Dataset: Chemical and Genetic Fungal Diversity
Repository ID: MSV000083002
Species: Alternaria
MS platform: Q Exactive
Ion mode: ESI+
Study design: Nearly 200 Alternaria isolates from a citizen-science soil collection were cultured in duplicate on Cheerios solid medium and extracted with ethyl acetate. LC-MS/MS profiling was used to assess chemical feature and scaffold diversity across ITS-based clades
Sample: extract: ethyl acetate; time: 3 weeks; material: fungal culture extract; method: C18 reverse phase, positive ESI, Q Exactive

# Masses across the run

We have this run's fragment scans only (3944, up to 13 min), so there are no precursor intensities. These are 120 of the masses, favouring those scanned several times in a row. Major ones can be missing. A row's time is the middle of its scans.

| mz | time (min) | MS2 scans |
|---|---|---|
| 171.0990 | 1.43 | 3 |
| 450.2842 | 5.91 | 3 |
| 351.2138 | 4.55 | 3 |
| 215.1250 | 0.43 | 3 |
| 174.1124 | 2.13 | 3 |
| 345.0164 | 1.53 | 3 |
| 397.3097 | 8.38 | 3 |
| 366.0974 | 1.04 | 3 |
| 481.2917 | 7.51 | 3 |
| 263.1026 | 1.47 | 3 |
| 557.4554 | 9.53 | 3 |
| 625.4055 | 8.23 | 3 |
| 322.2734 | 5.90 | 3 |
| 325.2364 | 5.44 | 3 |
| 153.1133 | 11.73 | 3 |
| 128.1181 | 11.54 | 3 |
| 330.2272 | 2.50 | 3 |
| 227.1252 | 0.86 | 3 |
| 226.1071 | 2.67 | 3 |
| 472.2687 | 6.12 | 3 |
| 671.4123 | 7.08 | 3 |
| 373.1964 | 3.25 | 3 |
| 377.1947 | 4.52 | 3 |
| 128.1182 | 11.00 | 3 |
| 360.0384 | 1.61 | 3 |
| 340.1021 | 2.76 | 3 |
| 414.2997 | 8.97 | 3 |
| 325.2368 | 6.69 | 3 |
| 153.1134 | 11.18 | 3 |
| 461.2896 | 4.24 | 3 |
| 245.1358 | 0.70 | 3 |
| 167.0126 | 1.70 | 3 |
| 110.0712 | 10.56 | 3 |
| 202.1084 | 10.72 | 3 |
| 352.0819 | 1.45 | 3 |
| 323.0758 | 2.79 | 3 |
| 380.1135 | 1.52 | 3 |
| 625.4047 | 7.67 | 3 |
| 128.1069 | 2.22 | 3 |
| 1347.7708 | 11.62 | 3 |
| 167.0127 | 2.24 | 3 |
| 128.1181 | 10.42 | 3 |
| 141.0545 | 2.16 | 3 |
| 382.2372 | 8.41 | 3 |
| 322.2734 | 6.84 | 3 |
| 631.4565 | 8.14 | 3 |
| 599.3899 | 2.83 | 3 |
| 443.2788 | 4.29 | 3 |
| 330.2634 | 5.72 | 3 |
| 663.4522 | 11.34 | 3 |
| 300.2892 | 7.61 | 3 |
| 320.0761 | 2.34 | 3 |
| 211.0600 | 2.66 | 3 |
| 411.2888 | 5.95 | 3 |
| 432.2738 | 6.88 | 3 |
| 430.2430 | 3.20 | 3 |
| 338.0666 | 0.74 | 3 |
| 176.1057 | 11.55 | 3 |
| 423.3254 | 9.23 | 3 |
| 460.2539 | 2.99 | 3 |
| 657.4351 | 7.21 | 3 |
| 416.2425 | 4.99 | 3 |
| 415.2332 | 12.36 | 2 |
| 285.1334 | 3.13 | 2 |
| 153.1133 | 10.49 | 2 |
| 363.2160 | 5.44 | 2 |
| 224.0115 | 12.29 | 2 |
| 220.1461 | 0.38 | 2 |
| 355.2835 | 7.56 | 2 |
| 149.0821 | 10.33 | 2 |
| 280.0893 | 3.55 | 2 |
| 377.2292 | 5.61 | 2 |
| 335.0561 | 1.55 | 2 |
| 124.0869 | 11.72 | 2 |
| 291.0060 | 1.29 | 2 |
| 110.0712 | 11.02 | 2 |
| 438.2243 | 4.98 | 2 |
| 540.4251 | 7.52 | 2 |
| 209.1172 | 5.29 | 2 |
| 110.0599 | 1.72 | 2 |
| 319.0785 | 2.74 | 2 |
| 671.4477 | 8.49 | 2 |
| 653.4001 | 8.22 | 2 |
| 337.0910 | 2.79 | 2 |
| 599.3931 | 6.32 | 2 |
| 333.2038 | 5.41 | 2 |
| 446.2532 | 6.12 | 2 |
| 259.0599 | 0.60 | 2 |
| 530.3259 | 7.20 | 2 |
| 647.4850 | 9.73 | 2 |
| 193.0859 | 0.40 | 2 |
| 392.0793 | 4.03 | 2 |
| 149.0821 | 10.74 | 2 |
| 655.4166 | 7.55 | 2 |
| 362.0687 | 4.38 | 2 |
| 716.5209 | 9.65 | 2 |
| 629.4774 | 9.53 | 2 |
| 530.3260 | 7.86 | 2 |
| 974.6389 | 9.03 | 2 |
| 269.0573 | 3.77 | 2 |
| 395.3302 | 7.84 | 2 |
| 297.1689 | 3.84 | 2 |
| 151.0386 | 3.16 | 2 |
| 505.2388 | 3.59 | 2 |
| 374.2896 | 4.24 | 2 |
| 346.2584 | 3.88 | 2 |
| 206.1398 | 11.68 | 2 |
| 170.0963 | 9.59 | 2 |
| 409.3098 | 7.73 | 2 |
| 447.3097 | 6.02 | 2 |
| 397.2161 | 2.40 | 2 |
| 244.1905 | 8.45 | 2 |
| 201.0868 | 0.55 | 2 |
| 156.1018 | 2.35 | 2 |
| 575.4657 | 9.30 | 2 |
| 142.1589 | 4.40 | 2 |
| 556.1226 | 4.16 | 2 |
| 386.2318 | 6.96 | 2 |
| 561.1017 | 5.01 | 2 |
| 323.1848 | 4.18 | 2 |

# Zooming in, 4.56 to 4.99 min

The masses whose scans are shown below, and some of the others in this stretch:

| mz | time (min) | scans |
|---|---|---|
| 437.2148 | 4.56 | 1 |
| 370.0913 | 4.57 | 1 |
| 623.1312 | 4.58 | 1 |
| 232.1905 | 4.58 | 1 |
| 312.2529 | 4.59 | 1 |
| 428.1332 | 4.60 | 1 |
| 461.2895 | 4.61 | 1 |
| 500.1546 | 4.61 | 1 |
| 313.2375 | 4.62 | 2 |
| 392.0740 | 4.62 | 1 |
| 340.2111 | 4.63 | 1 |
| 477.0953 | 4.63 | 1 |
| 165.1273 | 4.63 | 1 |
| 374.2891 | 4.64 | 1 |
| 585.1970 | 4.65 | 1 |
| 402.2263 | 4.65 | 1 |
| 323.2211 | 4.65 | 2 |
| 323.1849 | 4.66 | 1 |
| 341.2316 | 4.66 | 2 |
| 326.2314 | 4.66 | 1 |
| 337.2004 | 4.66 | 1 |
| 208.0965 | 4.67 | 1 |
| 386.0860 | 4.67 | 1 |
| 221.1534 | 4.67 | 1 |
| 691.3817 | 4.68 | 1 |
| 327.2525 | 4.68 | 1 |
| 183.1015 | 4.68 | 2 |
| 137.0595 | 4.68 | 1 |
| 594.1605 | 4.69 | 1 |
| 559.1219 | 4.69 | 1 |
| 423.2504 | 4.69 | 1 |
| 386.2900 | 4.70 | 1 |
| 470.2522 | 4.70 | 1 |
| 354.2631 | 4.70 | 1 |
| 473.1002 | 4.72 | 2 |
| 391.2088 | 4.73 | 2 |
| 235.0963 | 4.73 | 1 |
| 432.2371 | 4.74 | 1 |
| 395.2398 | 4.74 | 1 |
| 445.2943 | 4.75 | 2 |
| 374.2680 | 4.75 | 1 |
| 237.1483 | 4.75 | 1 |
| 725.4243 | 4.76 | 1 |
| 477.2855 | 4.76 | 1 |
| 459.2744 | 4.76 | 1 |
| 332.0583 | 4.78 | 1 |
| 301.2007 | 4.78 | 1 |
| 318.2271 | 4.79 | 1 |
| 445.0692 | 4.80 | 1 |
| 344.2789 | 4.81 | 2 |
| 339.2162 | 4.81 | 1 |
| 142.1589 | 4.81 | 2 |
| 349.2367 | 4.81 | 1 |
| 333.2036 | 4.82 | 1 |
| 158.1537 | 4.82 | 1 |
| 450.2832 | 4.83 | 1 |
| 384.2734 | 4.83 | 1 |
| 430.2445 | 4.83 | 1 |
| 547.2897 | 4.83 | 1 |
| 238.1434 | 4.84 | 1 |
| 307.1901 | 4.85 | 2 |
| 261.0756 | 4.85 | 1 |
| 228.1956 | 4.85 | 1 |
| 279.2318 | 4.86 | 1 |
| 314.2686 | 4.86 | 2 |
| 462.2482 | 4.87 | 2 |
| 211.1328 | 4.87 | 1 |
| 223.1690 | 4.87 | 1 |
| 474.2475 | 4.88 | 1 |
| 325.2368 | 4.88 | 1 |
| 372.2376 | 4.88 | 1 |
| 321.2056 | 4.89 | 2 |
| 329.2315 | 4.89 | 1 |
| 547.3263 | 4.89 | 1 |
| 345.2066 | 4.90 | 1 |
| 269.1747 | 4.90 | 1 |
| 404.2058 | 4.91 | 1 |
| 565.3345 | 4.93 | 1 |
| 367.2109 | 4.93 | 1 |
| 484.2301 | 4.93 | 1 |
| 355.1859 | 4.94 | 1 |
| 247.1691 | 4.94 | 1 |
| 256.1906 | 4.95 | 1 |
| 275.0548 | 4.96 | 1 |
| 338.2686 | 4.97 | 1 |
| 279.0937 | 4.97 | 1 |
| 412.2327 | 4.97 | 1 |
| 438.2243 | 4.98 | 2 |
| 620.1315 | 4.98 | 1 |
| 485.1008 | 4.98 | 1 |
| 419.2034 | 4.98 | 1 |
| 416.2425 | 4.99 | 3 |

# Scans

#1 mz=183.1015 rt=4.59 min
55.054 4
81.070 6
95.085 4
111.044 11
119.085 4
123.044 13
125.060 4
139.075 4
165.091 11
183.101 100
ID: C10H15O3+; most likely C10H14O3 as [M+H]+. No structure assigned.
Annotated peaks:
183.101: C10H15O3+ precursor
165.091: C10H13O2+ loss of H2O
139.075: C8H11O2+ loss of C2H4O
125.060: C7H9O2+ loss of C3H6O
123.044: C7H7O2+ loss of C3H8O
119.085: C9H11+ loss of CH2O2 + H2O
111.044: C6H7O2+ loss of C4H8O
95.085: C7H11+ loss of C3H4O3
81.070: C6H9+
55.054: C4H7+

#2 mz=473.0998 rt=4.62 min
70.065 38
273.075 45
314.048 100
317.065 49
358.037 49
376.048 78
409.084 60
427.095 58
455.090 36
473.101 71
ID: C22H21N2O8S+; most likely C22H20N2O8S as [M+H]+. No structure assigned.
Annotated peaks:
473.101: C22H21N2O8S+ precursor
455.090: C22H19N2O7S+ loss of H2O
427.095: C21H19N2O6S+ loss of CH2O2
409.084: C21H17N2O5S+ loss of CH2O2 + H2O
376.048: C17H14NO7S+ loss of C5H7NO
358.037: C17H12NO6S+
317.065: C16H13O7+
314.048: C16H12NO4S+
70.065: C4H8N+

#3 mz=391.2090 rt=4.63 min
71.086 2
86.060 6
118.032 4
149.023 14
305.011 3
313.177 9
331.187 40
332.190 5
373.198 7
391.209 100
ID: C20H32NaO6+; most likely C20H32O6 as [M+Na]+. No structure assigned.
Annotated peaks:
391.209: C20H32NaO6+ precursor
373.198: C20H30NaO5+ loss of H2O
331.187: C18H28NaO4+ loss of C2H4O2
313.177: C18H26NaO3+ loss of C2H6O3
149.023: C8H5O3+
71.086: C5H11+

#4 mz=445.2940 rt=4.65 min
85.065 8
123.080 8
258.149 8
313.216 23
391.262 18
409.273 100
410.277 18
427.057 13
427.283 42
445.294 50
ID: Composition C27H41O5+; not identified further.
Annotated peaks:
445.294: C27H41O5+ precursor
427.283: C27H39O4+ loss of H2O
409.273: C27H37O3+ loss of 2 H2O
391.262: C27H35O2+ loss of 3 H2O
313.216: C21H29O2+
123.080: C8H11O+
85.065: C5H9O+

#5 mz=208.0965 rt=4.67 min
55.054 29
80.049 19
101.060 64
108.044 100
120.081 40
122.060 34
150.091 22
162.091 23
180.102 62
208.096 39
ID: Composition C11H14NO3+; not identified further.
Annotated peaks:
208.096: C11H14NO3+ precursor
180.102: C10H14NO2+ loss of CO
162.091: C10H12NO+ loss of CH2O2
150.091: C9H12NO+ loss of C2H2O2
122.060: C7H8NO+ loss of C4H6O2
120.081: C8H10N+ loss of C3H4O3
108.044: C6H6NO+
101.060: C5H9O2+
80.049: C5H6N+
55.054: C4H7+
Possible structures (probability):
5-[2-formyl-5-(hydroxymethyl)pyrrol-1-yl]pentanoic acid, O=Cc1ccc(CO)n1CCCCC(=O)O as [M+H-H2O]+ (in silico): 0.06
CC(C)C1C(=O)OCc2ccc(C=O)n21 as [M+H]+: 0.06
CC(CC(=O)O)Cn1c(C=O)ccc1CO as [M+H-H2O]+ (in silico): 0.03
something else: 0.85

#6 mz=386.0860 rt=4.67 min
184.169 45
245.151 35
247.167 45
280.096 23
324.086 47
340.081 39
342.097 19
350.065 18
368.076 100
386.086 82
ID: C19H16NO8+; most likely C19H15NO8 as [M+H]+. No structure assigned.
Annotated peaks:
386.086: C19H16NO8+ precursor
368.076: C19H14NO7+ loss of H2O
350.065: C19H12NO6+ loss of 2 H2O
342.097: C18H16NO6+ loss of CO2
340.081: C18H14NO6+ loss of CH2O2
324.086: C18H14NO5+ loss of CH2O3
280.096: C17H14NO3+

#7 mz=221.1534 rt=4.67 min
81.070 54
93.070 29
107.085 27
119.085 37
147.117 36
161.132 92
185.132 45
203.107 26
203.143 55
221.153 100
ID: Composition C14H21O2+; not identified further.
Annotated peaks:
221.153: C14H21O2+ precursor
203.143: C14H19O+ loss of H2O
185.132: C14H17+ loss of 2 H2O
161.132: C12H17+ loss of C2H4O2
147.117: C11H15+ loss of C3H6O2
119.085: C9H11+
107.085: C8H11+
93.070: C7H9+
81.070: C6H9+

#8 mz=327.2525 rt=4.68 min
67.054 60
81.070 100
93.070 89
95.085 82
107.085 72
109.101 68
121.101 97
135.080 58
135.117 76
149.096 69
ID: C19H35O4+; most likely C19H34O4 as [M+H]+. No structure assigned.
Annotated peaks:
149.096: C10H13O+
135.117: C10H15+
135.080: C9H11O+
109.101: C8H13+
107.085: C8H11+
95.085: C7H11+
93.070: C7H9+
81.070: C6H9+
67.054: C5H7+

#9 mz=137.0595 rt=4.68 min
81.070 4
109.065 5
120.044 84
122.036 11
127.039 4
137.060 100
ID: Composition C8H9O2+; not identified further.

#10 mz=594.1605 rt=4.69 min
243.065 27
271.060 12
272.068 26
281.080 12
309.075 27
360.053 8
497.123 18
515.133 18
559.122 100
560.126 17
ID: C30H28NO12+; most likely C30H24O12 as [M+NH4]+. No structure assigned.
Annotated peaks:
559.122: C30H23O11+ loss of H2O + NH3
515.133: C29H23O9+ loss of CH5NO3
497.123: C29H21O8+
309.075: C18H13O5+
281.080: C17H13O4+
272.068: C15H12O5+•
271.060: C15H11O5+
243.065: C14H11O4+
Possible structures for C30H24O12 [M+NH4]+ (probability):
COc1cc(O)c2c(c1)C1=C(c3c(O)c(O)cc(C)c3-c3cc(OC)cc(O)c3C(=O)O)C(=O)C(O)=CC1(C)OC2=O: 0.20
COc1cc(O)c2c(c1)C1=CC(=O)C3(O)Oc4c(O)cc(C)c(-c5cc(OC)cc(O)c5C(=O)O)c4C3C1(C)OC2=O (in silico): 0.03
something else: 0.77

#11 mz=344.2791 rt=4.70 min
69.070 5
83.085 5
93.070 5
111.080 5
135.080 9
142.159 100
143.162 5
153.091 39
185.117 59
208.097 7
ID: Composition C19H38NO4+; not identified further. This ion alone may not settle the call.
Annotated peaks:
185.117: C10H17O3+
153.091: C9H13O2+
135.080: C9H11O+
111.080: C7H11O+
93.070: C7H9+
83.085: C6H11+
69.070: C5H9+

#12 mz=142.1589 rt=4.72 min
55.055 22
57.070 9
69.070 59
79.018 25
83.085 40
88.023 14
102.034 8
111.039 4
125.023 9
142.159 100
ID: Ion formula probably C9H20N+. The call may need more than this one scan.
Annotated peaks:
142.159: C9H20N+ precursor
83.085: C6H11+ loss of C3H9N
69.070: C5H9+ loss of C4H11N
57.070: C4H9+ loss of C5H11N
55.055: C4H7+ loss of C5H13N

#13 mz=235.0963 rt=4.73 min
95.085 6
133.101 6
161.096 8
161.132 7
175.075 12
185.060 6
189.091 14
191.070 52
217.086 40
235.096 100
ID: Composition C13H15O4+; not identified further.
Annotated peaks:
235.096: C13H15O4+ precursor
217.086: C13H13O3+ loss of H2O
191.070: C11H11O3+ loss of C2H4O
189.091: C12H13O2+ loss of CH2O2
185.060: C12H9O2+
175.075: C11H11O2+ loss of C2H4O2
161.096: C11H13O+ loss of C2H2O3
133.101: C10H13+
95.085: C7H11+

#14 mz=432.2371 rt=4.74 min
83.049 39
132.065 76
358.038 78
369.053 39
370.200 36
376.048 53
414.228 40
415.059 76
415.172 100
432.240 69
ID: Ion formula probably C24H34NO6+. This scan alone may not settle the call.
Annotated peaks:
432.240: C24H34NO6+ precursor
414.228: C24H32NO5+ loss of H2O
370.200: C22H28NO4+ loss of C2H6O2
132.065: C5H10NO3+
83.049: C5H7O+

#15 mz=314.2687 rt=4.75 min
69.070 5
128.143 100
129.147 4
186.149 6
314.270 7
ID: Composition C18H36NO3+; not identified further.
Annotated peaks:
314.270: C18H36NO3+ precursor
186.149: C10H20NO2+
128.143: C8H18N+
69.070: C5H9+

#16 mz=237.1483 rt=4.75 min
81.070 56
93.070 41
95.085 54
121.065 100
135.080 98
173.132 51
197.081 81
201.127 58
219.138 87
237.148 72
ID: Level 3: related to the [M+H]+ ion of 8-[3-oxo-2-[(E)-pent-2-enyl]cyclopenten-1-yl]octanoic acid, CCC=CCC1=C(CCCCCCCC(=O)O)CCC1=O, with -C4H8 (-56.0626 Da). Formula C14H20O3, [M+H]+. The link is tentative.
Annotated peaks:
237.148: C14H21O3+ precursor
219.138: C14H19O2+ loss of H2O
201.127: C14H17O+ loss of 2 H2O
173.132: C13H17+ loss of CH2O2 + H2O
135.080: C9H11O+
121.065: C8H9O+
95.085: C7H11+
93.070: C7H9+
81.070: C6H9+

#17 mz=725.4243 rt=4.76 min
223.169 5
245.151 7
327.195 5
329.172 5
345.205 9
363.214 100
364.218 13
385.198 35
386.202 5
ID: Composition C42H61O10+; not identified further.

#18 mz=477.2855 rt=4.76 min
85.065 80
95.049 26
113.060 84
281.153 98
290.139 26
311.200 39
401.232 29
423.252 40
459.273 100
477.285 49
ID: Candidate ion formulas, none certain: C27H41O7+ 0.59. Under C27H41O7+: fragment formulas: 459.273 C27H39O6+, 423.252 C27H35O4+, 401.232 C24H33O5+, 311.200 C21H27O2+, 113.060 C6H9O2+, 95.049 C6H7O+, 85.065 C5H9O+. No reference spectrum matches.

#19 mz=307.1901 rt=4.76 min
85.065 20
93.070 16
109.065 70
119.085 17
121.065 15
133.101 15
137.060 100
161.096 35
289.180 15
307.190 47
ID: Composition C18H27O4+; not identified further.
Annotated peaks:
307.190: C18H27O4+ precursor
289.180: C18H25O3+ loss of H2O
161.096: C11H13O+
137.060: C8H9O2+
133.101: C10H13+
121.065: C8H9O+
119.085: C9H11+
109.065: C7H9O+
93.070: C7H9+
85.065: C5H9O+

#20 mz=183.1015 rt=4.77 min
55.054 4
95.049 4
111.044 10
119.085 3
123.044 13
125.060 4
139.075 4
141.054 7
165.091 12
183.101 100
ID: C10H15O3+; most likely C10H14O3 as [M+H]+. No structure assigned.
Annotated peaks:
183.101: C10H15O3+ precursor
165.091: C10H13O2+ loss of H2O
141.054: C7H9O3+ loss of C3H6
139.075: C8H11O2+ loss of C2H4O
125.060: C7H9O2+ loss of C3H6O
123.044: C7H7O2+ loss of C3H8O
119.085: C9H11+ loss of CH2O2 + H2O
111.044: C6H7O2+ loss of C4H8O
95.049: C6H7O+ loss of C4H8O2
55.054: C4H7+

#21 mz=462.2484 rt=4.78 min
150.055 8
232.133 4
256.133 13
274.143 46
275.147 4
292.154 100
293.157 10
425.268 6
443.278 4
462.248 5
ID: Ion formula probably C25H36NO7+.
Annotated peaks:
462.248: C25H36NO7+ precursor
292.154: C16H22NO4+
274.143: C16H20NO3+
256.133: C16H18NO2+
232.133: C14H18NO2+
150.055: C8H8NO2+

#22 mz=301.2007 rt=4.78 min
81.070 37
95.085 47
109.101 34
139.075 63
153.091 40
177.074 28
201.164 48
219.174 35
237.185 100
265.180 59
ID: C16H29O5+; most likely C16H28O5 as [M+H]+. No structure assigned.
Annotated peaks:
265.180: C16H25O3+ loss of 2 H2O
237.185: C15H25O2+ loss of CH2O2 + H2O
219.174: C15H23O+
201.164: C15H21+
153.091: C9H13O2+
139.075: C8H11O2+
109.101: C8H13+
95.085: C7H11+
81.070: C6H9+
Possible structures for C16H28O5 [M+H]+ (probability):
O=C(O)CCCCCCCC(=O)CCCCCCC(=O)O (in silico): 0.11
something else: 0.89

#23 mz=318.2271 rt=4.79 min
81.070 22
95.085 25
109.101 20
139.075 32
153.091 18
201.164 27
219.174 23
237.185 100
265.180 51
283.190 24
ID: Elutes with scan 22, and the two masses fit one molecule, C16H28O5, as [M+H]+ there and [M+NH4]+ here. The ion is then C16H32NO5+.
Annotated peaks:
283.190: C16H27O4+ loss of H2O + NH3
265.180: C16H25O3+ loss of 2 H2O + NH3
237.185: C15H25O2+
219.174: C15H23O+
201.164: C15H21+
153.091: C9H13O2+
139.075: C8H11O2+
109.101: C8H13+
95.085: C7H11+
81.070: C6H9+

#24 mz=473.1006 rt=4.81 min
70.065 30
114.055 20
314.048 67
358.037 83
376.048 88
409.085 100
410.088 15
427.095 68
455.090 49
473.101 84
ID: C22H21N2O8S+; most likely C22H20N2O8S as [M+H]+. No structure assigned.
Annotated peaks:
473.101: C22H21N2O8S+ precursor
455.090: C22H19N2O7S+ loss of H2O
427.095: C21H19N2O6S+ loss of CH2O2
409.085: C21H17N2O5S+ loss of CH2O2 + H2O
376.048: C17H14NO7S+ loss of C5H7NO
358.037: C17H12NO6S+
314.048: C16H12NO4S+
114.055: C5H8NO2+
70.065: C4H8N+

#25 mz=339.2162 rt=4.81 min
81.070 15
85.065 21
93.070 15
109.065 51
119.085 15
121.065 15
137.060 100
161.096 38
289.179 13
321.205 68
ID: Composition C19H31O5+; not identified further.
Annotated peaks:
321.205: C19H29O4+ loss of H2O
289.179: C18H25O3+
161.096: C11H13O+
137.060: C8H9O2+
121.065: C8H9O+
119.085: C9H11+
109.065: C7H9O+
93.070: C7H9+
85.065: C5H9O+
81.070: C6H9+

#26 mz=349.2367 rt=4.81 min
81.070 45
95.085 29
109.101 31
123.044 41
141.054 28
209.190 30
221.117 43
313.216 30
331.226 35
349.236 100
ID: Composition C21H33O4+; not identified further.
Annotated peaks:
349.236: C21H33O4+ precursor
331.226: C21H31O3+ loss of H2O
313.216: C21H29O2+ loss of 2 H2O
221.117: C13H17O3+
209.190: C14H25O+
141.054: C7H9O3+
123.044: C7H7O2+
109.101: C8H13+
95.085: C7H11+
81.070: C6H9+

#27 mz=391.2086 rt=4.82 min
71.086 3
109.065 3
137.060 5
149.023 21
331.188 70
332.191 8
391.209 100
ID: C20H32NaO6+; most likely C20H32O6 as [M+Na]+. No structure assigned.
Annotated peaks:
391.209: C20H32NaO6+ precursor
331.188: C18H28NaO4+ loss of C2H4O2
149.023: C8H5O3+
137.060: C8H9O2+
109.065: C7H9O+
71.086: C5H11+

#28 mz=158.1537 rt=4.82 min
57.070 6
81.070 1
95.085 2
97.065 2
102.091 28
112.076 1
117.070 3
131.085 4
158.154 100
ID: C9H20NO+; most likely C9H19NO as [M+H]+. No structure assigned.
Annotated peaks:
158.154: C9H20NO+ precursor
102.091: C5H12NO+ loss of C4H8
95.085: C7H11+
81.070: C6H9+
57.070: C4H9+

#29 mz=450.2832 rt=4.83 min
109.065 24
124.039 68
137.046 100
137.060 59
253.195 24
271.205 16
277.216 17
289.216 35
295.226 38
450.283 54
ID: Small ions: 137.046 C5H5N4O+, 124.039 C6H6NO2+, 109.065 C7H9O+. No formula scored well. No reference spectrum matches.

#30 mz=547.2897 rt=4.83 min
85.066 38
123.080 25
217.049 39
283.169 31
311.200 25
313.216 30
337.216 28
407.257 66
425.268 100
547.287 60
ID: Ion formula probably C30H43O9+.
Annotated peaks:
547.287: C30H43O9+ precursor
425.268: C27H37O4+
407.257: C27H35O3+
337.216: C23H29O2+
313.216: C21H29O2+
311.200: C21H27O2+
283.169: C19H23O2+
217.049: C12H9O4+
123.080: C8H11O+
85.066: C5H9O+

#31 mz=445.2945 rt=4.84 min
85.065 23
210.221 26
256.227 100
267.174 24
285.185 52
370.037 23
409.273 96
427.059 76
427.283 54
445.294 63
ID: Precursor loses H2O to 427.283, 2 H2O to 409.273. Small ions: 85.065 C5H9O+. No formula scored well. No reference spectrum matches.

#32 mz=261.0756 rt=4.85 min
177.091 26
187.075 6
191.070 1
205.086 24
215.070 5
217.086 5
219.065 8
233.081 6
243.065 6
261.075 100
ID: Composition C14H13O5+; not identified further.
Annotated peaks:
261.075: C14H13O5+ precursor
243.065: C14H11O4+ loss of H2O
233.081: C13H13O4+ loss of CO
219.065: C12H11O4+ loss of C2H2O
217.086: C13H13O3+ loss of CO2
215.070: C13H11O3+ loss of CH2O2
205.086: C12H13O3+ loss of C2O2
191.070: C11H11O3+ loss of C3H2O2
187.075: C12H11O2+ loss of C2H2O3
177.091: C11H13O2+ loss of C3O3

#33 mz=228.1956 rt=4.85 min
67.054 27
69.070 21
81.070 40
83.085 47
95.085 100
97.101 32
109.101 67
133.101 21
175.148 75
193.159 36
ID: Composition C13H26NO2+; not identified further.
Annotated peaks:
193.159: C13H21O+ loss of H2O + NH3
175.148: C13H19+ loss of 2 H2O + NH3
133.101: C10H13+
109.101: C8H13+
97.101: C7H13+
95.085: C7H11+
83.085: C6H11+
81.070: C6H9+
69.070: C5H9+
67.054: C5H7+

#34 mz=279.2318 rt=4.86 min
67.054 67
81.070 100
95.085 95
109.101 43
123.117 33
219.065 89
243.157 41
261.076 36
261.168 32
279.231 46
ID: Composition C18H31O2+; not identified further.
Annotated peaks:
279.231: C18H31O2+ precursor
123.117: C9H15+
109.101: C8H13+
95.085: C7H11+
81.070: C6H9+
67.054: C5H7+

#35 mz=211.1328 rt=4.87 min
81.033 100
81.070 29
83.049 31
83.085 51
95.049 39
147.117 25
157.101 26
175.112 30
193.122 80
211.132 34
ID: Composition C12H19O3+; not identified further.
Annotated peaks:
211.132: C12H19O3+ precursor
193.122: C12H17O2+ loss of H2O
175.112: C12H15O+ loss of 2 H2O
157.101: C12H13+ loss of 3 H2O
147.117: C11H15+ loss of CH2O2 + H2O
95.049: C6H7O+
83.085: C6H11+
83.049: C5H7O+
81.070: C6H9+
81.033: C5H5O+

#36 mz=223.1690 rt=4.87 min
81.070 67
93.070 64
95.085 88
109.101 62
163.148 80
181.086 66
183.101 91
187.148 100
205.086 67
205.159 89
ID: Composition C14H23O2+; not identified further.
Annotated peaks:
205.159: C14H21O+ loss of H2O
187.148: C14H19+ loss of 2 H2O
163.148: C12H19+ loss of C2H4O2
109.101: C8H13+
95.085: C7H11+
93.070: C7H9+
81.070: C6H9+

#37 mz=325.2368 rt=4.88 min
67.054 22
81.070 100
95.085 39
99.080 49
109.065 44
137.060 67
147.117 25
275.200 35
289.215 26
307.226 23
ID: Composition C19H33O4+; not identified further.
Annotated peaks:
307.226: C19H31O3+ loss of H2O
289.215: C19H29O2+ loss of 2 H2O
275.200: C18H27O2+
147.117: C11H15+
137.060: C8H9O2+
109.065: C7H9O+
99.080: C6H11O+
95.085: C7H11+
81.070: C6H9+
67.054: C5H7+

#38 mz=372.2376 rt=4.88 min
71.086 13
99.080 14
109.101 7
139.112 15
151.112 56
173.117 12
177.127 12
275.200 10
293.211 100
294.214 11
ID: Composition C19H34NO6+; not identified further. This ion alone may not settle the call.
Annotated peaks:
293.211: C18H29O3+ loss of CH5NO3
275.200: C18H27O2+
177.127: C12H17O+
173.117: C9H17O3+
151.112: C10H15O+
139.112: C9H15O+
109.101: C8H13+
99.080: C6H11O+
71.086: C5H11+

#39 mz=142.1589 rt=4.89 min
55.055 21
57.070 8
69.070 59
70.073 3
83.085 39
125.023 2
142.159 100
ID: Composition C9H20N+; not identified further.
Annotated peaks:
142.159: C9H20N+ precursor
83.085: C6H11+ loss of C3H9N
69.070: C5H9+ loss of C4H11N
57.070: C4H9+ loss of C5H11N
55.055: C4H7+ loss of C5H13N

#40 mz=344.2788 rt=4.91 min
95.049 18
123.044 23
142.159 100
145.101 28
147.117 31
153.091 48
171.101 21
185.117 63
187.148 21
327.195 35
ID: Ion formula probably C19H38NO4+. This scan alone may not settle the call.
Annotated peaks:
187.148: C14H19+
185.117: C10H17O3+
171.101: C9H15O3+
153.091: C9H13O2+
147.117: C11H15+
145.101: C11H13+
142.159: C9H20N+
123.044: C7H7O2+
95.049: C6H7O+

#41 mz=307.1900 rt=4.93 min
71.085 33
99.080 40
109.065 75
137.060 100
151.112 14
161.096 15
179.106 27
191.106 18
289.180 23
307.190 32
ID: Composition C18H27O4+; not identified further.
Annotated peaks:
307.190: C18H27O4+ precursor
289.180: C18H25O3+ loss of H2O
191.106: C12H15O2+
179.106: C11H15O2+
161.096: C11H13O+
151.112: C10H15O+
137.060: C8H9O2+
109.065: C7H9O+
99.080: C6H11O+
71.085: C5H11+

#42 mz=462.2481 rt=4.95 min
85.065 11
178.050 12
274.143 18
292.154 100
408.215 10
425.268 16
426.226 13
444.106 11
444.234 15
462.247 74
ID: Ion formula probably C25H36NO7+.
Annotated peaks:
462.247: C25H36NO7+ precursor
408.215: C25H30NO4+ loss of 3 H2O
292.154: C16H22NO4+
274.143: C16H20NO3+
178.050: C9H8NO3+
85.065: C5H9O+

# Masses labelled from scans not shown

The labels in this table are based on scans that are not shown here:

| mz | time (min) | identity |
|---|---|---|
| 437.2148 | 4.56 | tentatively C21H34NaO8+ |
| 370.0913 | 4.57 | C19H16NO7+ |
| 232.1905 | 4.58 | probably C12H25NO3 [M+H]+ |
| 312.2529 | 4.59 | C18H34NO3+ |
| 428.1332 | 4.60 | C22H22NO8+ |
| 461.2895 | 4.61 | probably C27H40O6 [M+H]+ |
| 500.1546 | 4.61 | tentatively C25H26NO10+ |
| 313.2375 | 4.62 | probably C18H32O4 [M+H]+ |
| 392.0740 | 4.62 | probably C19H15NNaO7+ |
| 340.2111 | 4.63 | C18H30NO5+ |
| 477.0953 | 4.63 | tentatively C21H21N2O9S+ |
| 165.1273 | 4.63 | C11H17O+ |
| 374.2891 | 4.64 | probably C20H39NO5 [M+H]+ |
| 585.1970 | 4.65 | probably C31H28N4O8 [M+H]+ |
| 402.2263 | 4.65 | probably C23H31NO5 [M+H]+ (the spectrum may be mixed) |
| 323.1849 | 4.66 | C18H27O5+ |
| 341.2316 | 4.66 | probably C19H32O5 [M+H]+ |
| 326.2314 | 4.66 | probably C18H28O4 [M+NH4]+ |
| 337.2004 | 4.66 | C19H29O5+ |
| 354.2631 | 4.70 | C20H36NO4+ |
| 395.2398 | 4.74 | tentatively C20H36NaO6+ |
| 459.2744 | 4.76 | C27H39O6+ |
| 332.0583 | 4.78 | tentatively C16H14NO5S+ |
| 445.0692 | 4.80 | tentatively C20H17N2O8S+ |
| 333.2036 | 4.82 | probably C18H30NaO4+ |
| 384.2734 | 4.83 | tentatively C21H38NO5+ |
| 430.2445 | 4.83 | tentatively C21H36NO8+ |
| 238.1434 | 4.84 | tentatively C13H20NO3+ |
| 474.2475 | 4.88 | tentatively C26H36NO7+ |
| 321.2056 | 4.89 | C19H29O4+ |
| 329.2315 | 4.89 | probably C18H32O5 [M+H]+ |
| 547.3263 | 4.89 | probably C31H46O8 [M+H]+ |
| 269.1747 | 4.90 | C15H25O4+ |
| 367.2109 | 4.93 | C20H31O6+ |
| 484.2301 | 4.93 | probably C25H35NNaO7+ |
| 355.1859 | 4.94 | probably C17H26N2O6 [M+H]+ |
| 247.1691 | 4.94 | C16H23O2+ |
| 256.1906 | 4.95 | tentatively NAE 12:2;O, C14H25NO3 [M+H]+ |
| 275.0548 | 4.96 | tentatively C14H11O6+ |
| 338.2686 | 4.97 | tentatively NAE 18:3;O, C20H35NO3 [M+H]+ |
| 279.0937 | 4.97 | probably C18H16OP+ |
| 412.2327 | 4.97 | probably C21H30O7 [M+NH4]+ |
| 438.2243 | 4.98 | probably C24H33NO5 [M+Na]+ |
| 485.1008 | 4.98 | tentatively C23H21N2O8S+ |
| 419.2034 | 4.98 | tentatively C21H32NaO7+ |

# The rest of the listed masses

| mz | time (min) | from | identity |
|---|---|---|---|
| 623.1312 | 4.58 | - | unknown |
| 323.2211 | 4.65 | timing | probably [M+H-H2O]+ of the molecule that gives 341.2316 (C19H32O5) |
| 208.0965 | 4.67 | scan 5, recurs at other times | C11H14NO3+ (perhaps background, or a peak's tail) |
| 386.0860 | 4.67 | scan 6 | probably C19H15NO8 [M+H]+ |
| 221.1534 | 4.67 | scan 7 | C14H21O2+ |
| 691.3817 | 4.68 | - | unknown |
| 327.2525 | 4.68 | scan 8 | probably C19H34O4 [M+H]+ |
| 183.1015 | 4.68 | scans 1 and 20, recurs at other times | probably C10H14O3 [M+H]+ (perhaps background, or a peak's tail) |
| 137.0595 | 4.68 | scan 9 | probably C8H9O2+ |
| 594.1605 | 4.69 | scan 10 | probably C30H24O12 [M+NH4]+ |
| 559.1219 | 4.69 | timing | probably [M+H-H2O]+ of the molecule that gives 594.1605 (C30H24O12) |
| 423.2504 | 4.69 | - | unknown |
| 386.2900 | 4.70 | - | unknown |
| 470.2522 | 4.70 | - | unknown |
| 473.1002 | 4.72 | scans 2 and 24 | probably C22H20N2O8S [M+H]+ |
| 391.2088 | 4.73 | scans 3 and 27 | probably C20H32O6 [M+Na]+ |
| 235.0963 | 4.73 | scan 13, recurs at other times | C13H15O4+ (perhaps background, or a peak's tail) |
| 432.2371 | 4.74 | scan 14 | tentatively C24H34NO6+ |
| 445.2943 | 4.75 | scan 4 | C27H41O5+ |
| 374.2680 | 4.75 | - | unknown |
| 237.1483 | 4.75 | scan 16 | probably C14H20O3 [M+H]+ |
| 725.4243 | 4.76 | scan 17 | probably C42H61O10+ |
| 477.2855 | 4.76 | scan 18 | unknown |
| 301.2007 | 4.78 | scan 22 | probably C16H28O5 [M+H]+ |
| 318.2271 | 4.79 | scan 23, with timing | probably [M+NH4]+ of the molecule that gives 301.2007 (C16H28O5) |
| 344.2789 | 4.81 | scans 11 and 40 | probably C19H38NO4+ |
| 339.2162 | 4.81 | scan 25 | C19H31O5+ |
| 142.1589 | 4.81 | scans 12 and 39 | tentatively C9H20N+ |
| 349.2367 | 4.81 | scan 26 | C21H33O4+ |
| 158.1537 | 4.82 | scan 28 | probably C9H19NO [M+H]+ |
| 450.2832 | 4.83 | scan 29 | unknown |
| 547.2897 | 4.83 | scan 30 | tentatively C30H43O9+ |
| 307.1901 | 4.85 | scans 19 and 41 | C18H27O4+ |
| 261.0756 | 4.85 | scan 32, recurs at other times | C14H13O5+ (perhaps background, or a peak's tail) |
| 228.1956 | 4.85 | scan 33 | C13H26NO2+ |
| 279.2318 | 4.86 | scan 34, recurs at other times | C18H31O2+ (perhaps background, or a peak's tail) |
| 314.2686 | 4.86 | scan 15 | C18H36NO3+ |
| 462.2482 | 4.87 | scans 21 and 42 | tentatively C25H36NO7+ |
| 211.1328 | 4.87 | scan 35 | C12H19O3+ |
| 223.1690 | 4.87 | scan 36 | C14H23O2+ |
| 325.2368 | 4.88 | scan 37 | C19H33O4+ |
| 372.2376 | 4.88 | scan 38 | probably C19H34NO6+ |
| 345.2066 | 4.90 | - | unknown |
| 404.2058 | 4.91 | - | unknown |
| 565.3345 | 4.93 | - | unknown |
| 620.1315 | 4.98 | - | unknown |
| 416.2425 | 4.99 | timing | probably [M+H]+ of the molecule that gives 438.2243 (C24H33NO5) |

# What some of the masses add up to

- At 4.66 min, 2 masses probably come from one molecule, C19H32O5: 341.2316 [M+H]+ and 323.2211 [M+H-H2O]+.
- At 4.69 min, 2 masses probably come from one molecule, C30H24O12: 594.1605 [M+NH4]+ and 559.1219 [M+H-H2O]+.
- At 4.78 min, 2 masses probably come from one molecule, C16H28O5: 301.2007 [M+H]+ and 318.2271 [M+NH4]+.
- At 4.98 min, 2 masses probably come from one molecule, C24H33NO5: 438.2243 [M+Na]+ and 416.2425 [M+H]+.